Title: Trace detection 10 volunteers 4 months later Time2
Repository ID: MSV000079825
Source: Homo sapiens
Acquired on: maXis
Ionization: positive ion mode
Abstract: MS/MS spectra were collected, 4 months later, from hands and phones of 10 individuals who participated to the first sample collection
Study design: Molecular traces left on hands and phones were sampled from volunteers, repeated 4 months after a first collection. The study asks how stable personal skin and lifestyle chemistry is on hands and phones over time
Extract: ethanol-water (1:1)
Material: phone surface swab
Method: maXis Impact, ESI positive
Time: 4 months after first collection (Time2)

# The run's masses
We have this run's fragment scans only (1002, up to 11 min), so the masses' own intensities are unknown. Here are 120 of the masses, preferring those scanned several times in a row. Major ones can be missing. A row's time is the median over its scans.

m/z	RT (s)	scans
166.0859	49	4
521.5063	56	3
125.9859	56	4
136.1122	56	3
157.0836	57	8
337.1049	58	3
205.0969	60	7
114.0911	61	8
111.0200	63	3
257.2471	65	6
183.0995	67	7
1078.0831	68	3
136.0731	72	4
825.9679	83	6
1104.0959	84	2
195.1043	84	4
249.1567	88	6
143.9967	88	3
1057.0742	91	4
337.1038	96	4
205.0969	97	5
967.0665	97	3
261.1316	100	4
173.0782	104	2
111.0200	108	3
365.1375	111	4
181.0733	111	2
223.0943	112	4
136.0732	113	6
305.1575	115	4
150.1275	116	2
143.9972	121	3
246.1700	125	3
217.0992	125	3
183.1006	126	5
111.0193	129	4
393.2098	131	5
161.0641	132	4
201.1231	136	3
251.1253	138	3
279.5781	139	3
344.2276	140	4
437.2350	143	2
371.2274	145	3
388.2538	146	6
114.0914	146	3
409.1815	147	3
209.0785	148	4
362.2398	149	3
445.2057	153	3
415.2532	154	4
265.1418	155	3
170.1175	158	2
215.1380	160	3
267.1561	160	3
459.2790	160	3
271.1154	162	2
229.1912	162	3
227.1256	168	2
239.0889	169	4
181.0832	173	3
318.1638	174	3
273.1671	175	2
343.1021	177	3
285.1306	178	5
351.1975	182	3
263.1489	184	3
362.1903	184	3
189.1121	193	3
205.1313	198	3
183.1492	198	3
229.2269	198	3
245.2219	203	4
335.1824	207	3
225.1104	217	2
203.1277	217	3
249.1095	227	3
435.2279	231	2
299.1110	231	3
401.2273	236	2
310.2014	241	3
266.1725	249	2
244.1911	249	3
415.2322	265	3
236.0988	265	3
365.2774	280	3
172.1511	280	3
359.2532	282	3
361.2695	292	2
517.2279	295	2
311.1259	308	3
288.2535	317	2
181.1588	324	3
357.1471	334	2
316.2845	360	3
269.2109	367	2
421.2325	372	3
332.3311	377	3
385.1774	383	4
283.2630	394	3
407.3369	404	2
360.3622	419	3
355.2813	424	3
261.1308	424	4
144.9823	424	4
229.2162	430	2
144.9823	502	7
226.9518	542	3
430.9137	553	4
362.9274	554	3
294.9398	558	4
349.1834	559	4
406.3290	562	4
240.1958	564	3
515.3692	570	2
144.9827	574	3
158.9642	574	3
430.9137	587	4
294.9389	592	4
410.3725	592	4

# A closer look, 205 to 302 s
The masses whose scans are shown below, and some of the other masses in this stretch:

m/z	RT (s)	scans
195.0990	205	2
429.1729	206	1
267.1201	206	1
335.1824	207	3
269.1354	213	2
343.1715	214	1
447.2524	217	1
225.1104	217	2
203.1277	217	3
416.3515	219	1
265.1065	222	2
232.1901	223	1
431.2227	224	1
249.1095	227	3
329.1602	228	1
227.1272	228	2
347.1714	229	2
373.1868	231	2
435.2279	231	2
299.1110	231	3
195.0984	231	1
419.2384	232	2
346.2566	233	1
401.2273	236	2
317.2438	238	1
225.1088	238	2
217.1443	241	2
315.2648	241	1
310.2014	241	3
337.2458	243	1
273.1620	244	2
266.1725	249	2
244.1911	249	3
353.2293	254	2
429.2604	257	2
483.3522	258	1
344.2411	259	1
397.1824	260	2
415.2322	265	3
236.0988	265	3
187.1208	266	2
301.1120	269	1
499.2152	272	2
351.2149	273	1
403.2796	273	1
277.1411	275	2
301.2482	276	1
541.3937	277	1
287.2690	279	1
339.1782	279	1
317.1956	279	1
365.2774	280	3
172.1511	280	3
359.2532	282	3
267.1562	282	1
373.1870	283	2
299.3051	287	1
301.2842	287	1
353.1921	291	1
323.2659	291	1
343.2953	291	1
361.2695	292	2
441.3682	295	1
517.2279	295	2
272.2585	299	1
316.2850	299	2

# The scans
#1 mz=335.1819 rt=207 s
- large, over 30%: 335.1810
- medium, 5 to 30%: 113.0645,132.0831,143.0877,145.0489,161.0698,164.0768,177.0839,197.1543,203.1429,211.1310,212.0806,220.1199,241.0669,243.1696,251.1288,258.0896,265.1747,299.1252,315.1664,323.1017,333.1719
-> Best ion formula, uncertain: C17H28NaO5+. The call may need more than this one scan.

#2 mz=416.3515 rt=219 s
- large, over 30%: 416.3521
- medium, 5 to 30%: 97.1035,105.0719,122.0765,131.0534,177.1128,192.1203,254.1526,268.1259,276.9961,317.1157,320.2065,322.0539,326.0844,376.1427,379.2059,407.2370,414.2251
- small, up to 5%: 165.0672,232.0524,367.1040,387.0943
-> Best ion formula, uncertain: C27H46NO2+.

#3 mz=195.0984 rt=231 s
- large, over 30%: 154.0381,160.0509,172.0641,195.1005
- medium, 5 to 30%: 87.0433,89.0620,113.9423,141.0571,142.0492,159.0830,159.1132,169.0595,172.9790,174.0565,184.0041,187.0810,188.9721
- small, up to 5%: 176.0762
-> The ion is C9H16NaO3+. Another ion of the same compound would help confirm this. Much of the strong signal is not assigned to this ion.

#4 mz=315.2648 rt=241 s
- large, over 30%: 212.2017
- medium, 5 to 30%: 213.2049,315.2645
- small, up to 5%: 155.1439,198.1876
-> [M+H]+ of C17H34N2O3; best candidate, uncertain: carboxymethyl-[3-(decanoylamino)propyl]-dimethylazanium, CCCCCCCCCC(=O)NCCC[N+](C)(C)CC(=O)O.
Candidates for C17H35N2O3 [M+H]+, with the chance of each:
carboxymethyl-[3-(decanoylamino)propyl]-dimethylazanium, CCCCCCCCCC(=O)NCCC[N+](C)(C)CC(=O)O 0.56
other 0.44
Peaks:
212.2017: C13H26NO+
315.2645: precursor

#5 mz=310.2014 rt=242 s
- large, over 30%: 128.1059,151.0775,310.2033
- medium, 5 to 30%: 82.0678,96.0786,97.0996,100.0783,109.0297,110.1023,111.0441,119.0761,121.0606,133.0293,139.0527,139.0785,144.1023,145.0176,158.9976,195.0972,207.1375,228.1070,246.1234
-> Best ion formula, uncertain: C17H28NO4+. A better scan would help confirm this.

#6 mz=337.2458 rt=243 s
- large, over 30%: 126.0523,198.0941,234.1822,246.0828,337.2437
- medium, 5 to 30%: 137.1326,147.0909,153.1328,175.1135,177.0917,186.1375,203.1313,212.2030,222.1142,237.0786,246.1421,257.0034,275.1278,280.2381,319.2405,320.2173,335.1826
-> Elutes with scan 4, and together they fit one molecule, C17H34N2O3, as [M+H]+ there and [M+Na]+ here. That would make the ion C17H34N2NaO3+.

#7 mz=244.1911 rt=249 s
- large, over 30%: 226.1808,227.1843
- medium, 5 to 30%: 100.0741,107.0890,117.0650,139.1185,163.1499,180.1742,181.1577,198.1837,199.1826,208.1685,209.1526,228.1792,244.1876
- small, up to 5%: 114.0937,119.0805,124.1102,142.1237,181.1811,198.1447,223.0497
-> Tentatively N-Undecanoylglycine, CCCCCCCCCCC(=O)NCC(=O)O or a related isomer (C13H25NO3, [M+H]+).
Candidates for C13H25NO3 [M+H]+, with the chance of each:
N-Undecanoylglycine, CCCCCCCCCCC(=O)NCC(=O)O 0.43
other 0.57
Peaks:
100.0741: C5H10NO+
124.1102: C8H14N+
142.1237: C8H16NO+
180.1742: C12H22N+ loss of CH2O2 + H2O
181.1577: C12H21O+ loss of CH5NO2
198.1837: C12H24NO+ loss of CH2O2
208.1685: C13H22NO+ loss of 2 H2O
209.1526: C13H21O2+ loss of H2O + NH3
226.1808: C13H24NO2+ loss of H2O
244.1876: precursor

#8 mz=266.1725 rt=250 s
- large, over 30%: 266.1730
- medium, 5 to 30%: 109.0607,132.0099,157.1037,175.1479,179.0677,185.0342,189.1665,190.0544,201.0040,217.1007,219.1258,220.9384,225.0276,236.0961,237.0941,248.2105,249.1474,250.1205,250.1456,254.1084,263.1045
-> Comes out with scan 7, and the two masses fit one molecule, C13H25NO3, as [M+H]+ there and [M+Na]+ here. The ion is then C13H25NNaO3+.

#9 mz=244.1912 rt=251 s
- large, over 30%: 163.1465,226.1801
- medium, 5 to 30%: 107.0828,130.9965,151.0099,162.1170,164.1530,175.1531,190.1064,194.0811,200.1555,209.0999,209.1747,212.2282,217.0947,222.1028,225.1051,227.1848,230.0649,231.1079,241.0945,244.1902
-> Best ion formula, uncertain: C13H26NO3+. Much of the strong signal is not assigned to this ion.

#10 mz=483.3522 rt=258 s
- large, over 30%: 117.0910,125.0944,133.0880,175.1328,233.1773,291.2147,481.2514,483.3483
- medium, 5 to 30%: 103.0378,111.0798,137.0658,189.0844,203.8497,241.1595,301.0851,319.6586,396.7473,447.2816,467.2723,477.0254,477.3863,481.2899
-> [M+H]+ of C24H50O9; best candidate, uncertain: PPG (8), CC(O)COC(C)COC(C)COC(C)COC(C)COC(C)COC(C)COC(C)CO. Much of the strong signal is not assigned to this ion.

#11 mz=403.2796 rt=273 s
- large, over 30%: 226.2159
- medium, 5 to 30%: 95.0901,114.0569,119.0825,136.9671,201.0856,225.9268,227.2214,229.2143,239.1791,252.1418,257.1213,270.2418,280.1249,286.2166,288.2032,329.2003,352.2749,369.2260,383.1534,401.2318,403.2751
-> Tentatively CCCCCCCCCCCC(=O)NCCN(CCOCC(=O)O)CC(=O)O or a related isomer (C20H38N2O6, [M+H]+).
Peaks:
119.0825: C4H11N2O2+
201.0856: C8H13N2O4+
226.2159: C14H28NO+
229.2143: C14H29O2+
239.1791: C18H23+
252.1418: C10H22NO6+
270.2418: C16H32NO2+
286.2166: C19H28NO+
403.2751: precursor

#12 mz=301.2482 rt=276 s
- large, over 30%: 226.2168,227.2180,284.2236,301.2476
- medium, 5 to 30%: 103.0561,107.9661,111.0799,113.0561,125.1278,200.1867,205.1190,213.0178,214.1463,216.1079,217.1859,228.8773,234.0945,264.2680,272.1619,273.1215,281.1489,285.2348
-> Best ion formula, uncertain: C16H33N2O3+. A better scan would help confirm this. Much of the strong signal is not assigned to this ion.

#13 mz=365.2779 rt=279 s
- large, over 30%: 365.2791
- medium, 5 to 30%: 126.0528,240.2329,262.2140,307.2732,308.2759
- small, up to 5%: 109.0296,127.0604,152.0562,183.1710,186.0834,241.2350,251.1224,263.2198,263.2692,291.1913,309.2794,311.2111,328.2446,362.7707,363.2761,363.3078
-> [M+Na]+ of C19H38N2O3; probably Lauramidopropyl betaine, CCCCCCCCCCCC(=O)NCCC[N+](C)(C)CC(=O)[O-] or a near isomer.
Peaks:
109.0296: C6H5O2+
126.0528: C4H9NNaO2+
240.2329: C15H30NO+
291.1913: C16H28NaO3+ loss of C3H10N2
365.2791: precursor

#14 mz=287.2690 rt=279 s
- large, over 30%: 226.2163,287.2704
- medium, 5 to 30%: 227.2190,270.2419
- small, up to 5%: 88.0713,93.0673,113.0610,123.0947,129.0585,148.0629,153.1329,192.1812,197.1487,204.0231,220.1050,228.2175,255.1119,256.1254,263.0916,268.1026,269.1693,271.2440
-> C16H35N2O2+; most likely C16H34N2O2 as [M+H]+. No structure assigned.
Candidates for C16H34N2O2 [M+H]+, with the chance of each:
N-[2-(2-hydroxyethylamino)ethyl]dodecanamide, CCCCCCCCCCCC(=O)NCCNCCO 0.47
N-(2-aminoethyl)-N-(2-hydroxyethyl)dodecanamide, CCCCCCCCCCCC(=O)N(CCN)CCO 0.05
other 0.48
Peaks:
226.2163: C14H28NO+ loss of C2H7NO
270.2419: C16H32NO2+ loss of NH3
287.2704: precursor

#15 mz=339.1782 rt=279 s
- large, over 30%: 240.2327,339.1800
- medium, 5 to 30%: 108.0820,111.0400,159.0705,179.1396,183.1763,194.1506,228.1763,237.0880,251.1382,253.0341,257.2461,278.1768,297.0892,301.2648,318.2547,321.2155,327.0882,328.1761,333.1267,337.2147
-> Best ion formula, uncertain: C16H28NaO6+. Another ion of the same compound would help confirm this.

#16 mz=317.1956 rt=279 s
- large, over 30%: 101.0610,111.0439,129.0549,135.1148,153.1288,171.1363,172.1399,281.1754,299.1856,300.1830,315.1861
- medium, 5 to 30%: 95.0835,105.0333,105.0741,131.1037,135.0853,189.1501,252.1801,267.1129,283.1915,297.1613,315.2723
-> Best ion formula, uncertain: C16H29O6+.
Peaks:
101.0610: C5H9O2+
105.0333: C7H5O+
111.0439: C6H7O2+
129.0549: C6H9O3+
135.1148: C10H15+
153.1288: C10H17O+
171.1363: C10H19O2+
189.1501: C10H21O3+
281.1754: C16H25O4+ loss of 2 H2O
299.1856: C16H27O5+ loss of H2O

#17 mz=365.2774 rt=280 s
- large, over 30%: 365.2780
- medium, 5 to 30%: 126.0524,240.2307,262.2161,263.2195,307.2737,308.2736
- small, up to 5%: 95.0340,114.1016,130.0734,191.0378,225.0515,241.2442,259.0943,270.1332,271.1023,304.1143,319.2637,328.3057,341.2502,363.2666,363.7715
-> Tentatively Lauramidopropyl betaine, CCCCCCCCCCCC(=O)NCCC[N+](C)(C)CC(=O)[O-] or a related isomer (C19H38N2O3, [M+Na]+).
Peaks:
126.0524: C4H9NNaO2+
240.2307: C15H30NO+
365.2780: precursor

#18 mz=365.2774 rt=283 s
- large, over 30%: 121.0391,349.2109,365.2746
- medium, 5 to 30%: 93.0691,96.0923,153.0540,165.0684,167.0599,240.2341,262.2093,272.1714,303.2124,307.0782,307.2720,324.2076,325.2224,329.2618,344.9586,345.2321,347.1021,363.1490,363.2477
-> Best ion formula, uncertain: C19H38N2NaO3+. A better scan would help confirm this.

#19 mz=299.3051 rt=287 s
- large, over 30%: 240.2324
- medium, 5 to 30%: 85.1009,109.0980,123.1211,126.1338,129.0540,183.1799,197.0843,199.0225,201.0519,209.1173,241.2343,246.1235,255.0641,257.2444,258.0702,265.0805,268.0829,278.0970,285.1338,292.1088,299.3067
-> Best ion formula, uncertain: C18H39N2O+.
Candidates for C18H38N2O [M+H]+, with the chance of each:
N-[3-(propylamino)propyl]dodecanamide, CCCCCCCCCCCC(=O)NCCCNCCC 0.15
other 0.85
Peaks:
85.1009: C6H13+
240.2324: C15H30NO+ loss of C3H9N
299.3067: precursor

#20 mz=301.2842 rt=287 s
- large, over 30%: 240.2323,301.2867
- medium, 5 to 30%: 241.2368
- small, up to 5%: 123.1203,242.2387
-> Tentatively lauramidopropyl dimethylamine oxide, CCCCCCCCCCCC(=O)NCCC[N+](C)(C)[O-] or a related isomer (C17H36N2O2, [M+H]+).
Peaks:
240.2323: C15H30NO+ loss of C2H7NO
301.2867: precursor

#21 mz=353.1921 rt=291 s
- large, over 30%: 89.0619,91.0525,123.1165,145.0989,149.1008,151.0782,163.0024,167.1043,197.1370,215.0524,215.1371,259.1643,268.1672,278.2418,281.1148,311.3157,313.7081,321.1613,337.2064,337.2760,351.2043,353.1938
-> Best ion formula, uncertain: C17H30NaO6+. Another ion of the same compound would help confirm this.

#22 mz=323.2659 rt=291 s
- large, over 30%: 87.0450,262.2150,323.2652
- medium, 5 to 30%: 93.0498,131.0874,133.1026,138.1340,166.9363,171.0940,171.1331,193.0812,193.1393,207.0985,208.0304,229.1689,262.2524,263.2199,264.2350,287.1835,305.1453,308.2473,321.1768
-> Elutes with scan 20, and the two masses fit one molecule, C17H36N2O2, as [M+H]+ there and [M+Na]+ here. That would make the ion C17H36N2NaO2+.

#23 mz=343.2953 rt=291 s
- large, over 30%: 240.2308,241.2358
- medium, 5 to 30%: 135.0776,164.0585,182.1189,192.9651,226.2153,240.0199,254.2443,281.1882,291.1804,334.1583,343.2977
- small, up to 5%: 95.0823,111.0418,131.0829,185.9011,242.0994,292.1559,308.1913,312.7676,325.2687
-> Best ion formula, uncertain: C19H39N2O3+. Likely class: Carboxylic acids and derivatives.
Peaks:
131.0829: C5H11N2O2+
135.0776: C4H11N2O3+
182.1189: C10H16NO2+
226.2153: C14H28NO+
240.2308: C15H30NO+
343.2977: precursor

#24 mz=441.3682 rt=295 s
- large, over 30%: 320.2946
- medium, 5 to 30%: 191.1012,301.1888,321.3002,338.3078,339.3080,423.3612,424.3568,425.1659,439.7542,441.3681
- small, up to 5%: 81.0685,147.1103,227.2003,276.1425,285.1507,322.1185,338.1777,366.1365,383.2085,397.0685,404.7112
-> [M+H]+ of C25H48N2O4; probably CCCCCCC(O)CC=CCCCCCCCC(=O)NCCC[N+](C)(C)CC(=O)[O-] or a near isomer.
Peaks:
81.0685: C6H9+
191.1012: C7H15N2O4+
227.2003: C14H27O2+
320.2946: C21H38NO+
338.3078: C21H40NO2+
423.3612: C25H47N2O3+ loss of H2O
441.3681: precursor

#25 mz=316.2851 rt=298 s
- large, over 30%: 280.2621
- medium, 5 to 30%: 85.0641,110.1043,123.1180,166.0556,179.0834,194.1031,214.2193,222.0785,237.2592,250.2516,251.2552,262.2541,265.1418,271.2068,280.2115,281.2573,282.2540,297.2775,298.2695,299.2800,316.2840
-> Best ion formula, uncertain: C18H38NO3+.
Candidates for C18H37NO3 [M+H]+, with the chance of each:
Prosopine, CC(O)CCCCCCCCCCC1CCC(O)C(CO)N1 0.11
other 0.89
Peaks:
85.0641: C5H9O+
123.1180: C9H15+
237.2592: C17H33+ loss of CH5NO3
250.2516: C17H32N+
262.2541: C18H32N+ loss of 3 H2O
280.2621: C18H34NO+ loss of 2 H2O
316.2840: precursor

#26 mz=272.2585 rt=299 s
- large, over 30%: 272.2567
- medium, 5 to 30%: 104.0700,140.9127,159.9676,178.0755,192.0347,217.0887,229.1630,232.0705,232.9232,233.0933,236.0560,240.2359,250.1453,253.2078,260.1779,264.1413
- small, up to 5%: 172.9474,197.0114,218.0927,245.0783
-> Best ion formula, uncertain: C16H34NO2+.

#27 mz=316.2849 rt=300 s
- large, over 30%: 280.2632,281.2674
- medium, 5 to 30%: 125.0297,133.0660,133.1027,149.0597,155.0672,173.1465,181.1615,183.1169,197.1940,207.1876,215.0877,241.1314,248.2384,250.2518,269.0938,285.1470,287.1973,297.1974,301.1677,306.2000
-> Best ion formula, uncertain: C18H38NO3+. Much of the strong signal is not assigned to this ion.

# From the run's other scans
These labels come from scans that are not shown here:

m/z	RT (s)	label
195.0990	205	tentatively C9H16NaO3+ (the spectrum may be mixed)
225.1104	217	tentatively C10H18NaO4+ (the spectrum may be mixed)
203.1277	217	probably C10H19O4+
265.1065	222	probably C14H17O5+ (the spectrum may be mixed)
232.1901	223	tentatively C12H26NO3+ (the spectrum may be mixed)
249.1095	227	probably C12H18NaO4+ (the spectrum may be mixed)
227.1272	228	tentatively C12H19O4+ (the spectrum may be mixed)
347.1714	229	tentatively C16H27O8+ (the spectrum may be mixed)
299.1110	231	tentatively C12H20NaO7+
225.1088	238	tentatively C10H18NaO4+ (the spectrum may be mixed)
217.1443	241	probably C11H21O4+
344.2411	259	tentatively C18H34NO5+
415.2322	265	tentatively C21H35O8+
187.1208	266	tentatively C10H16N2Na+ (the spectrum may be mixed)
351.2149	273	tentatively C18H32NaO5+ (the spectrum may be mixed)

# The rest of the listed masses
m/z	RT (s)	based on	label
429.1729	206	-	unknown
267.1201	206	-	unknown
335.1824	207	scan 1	tentatively C17H28NaO5+
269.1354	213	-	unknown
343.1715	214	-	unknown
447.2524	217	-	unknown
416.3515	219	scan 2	tentatively C27H46NO2+
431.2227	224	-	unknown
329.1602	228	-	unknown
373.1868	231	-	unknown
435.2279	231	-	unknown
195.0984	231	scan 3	probably C9H16NaO3+ (the spectrum may be mixed)
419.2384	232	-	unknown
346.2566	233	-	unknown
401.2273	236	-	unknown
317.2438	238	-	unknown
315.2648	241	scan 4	tentatively carboxymethyl-[3-(decanoylamino)propyl]-dimethylazanium, C17H34N2O3 [M+H]+, usually a lab contaminant
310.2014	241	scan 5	tentatively C17H28NO4+
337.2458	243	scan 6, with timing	probably [M+Na]+ of the molecule that gives 315.2648 (C17H34N2O3), usually a lab contaminant
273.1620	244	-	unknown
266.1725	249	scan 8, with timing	probably [M+Na]+ of the molecule that gives 244.1911 (tentatively N-Undecanoylglycine or an isomer)
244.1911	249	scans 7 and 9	tentatively N-Undecanoylglycine or an isomer, C13H25NO3 [M+H]+
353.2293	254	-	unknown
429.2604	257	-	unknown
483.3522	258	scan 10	tentatively PPG (8), C24H50O9 [M+H]+ (the spectrum may be mixed), usually a lab contaminant
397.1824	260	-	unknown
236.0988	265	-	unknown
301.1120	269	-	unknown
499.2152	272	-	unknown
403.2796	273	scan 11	tentatively CCCCCCCCCCCC(=O)NCCN(CCOCC(=O)O)CC(=O)O or an isomer, C20H38N2O6 [M+H]+, usually a lab contaminant
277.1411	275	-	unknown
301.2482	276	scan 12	tentatively C16H33N2O3+ (the spectrum may be mixed)
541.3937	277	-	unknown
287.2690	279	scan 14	probably C16H34N2O2 [M+H]+
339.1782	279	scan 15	tentatively C16H28NaO6+
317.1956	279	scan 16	tentatively C16H29O6+
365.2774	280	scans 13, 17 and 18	likely Lauramidopropyl betaine or an isomer, C19H38N2O3 [M+Na]+, usually a lab contaminant
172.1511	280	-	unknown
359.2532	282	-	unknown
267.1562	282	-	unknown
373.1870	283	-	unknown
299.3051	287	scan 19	tentatively C18H39N2O+
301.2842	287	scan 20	tentatively lauramidopropyl dimethylamine oxide or an isomer, C17H36N2O2 [M+H]+, usually a lab contaminant
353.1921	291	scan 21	tentatively C17H30NaO6+
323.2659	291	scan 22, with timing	probably [M+Na]+ of the molecule that gives 301.2842 (tentatively lauramidopropyl dimethylamine oxide or an isomer), usually a lab contaminant
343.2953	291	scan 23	tentatively C19H39N2O3+
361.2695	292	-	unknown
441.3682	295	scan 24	likely CCCCCCC(O)CC=CCCCCCCCC(=O)NCCC[N+](C)(C)CC(=O)[O-] or an isomer, C25H48N2O4 [M+H]+
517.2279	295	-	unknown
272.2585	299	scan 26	tentatively C16H34NO2+
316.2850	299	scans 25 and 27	tentatively C18H38NO3+

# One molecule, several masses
- At 241 s, 2 masses probably come from one molecule, tentatively carboxymethyl-[3-(decanoylamino)propyl]-dimethylazanium (C17H34N2O3), usually a lab contaminant: 315.2648 [M+H]+ and 337.2458 [M+Na]+.
- At 249 s, 2 masses probably come from one molecule, tentatively N-Undecanoylglycine or an isomer (C13H25NO3): 244.1911 [M+H]+ and 266.1725 [M+Na]+.
- At 287 s, 2 masses probably come from one molecule, tentatively lauramidopropyl dimethylamine oxide or an isomer (C17H36N2O2), usually a lab contaminant: 301.2842 [M+H]+ and 323.2659 [M+Na]+.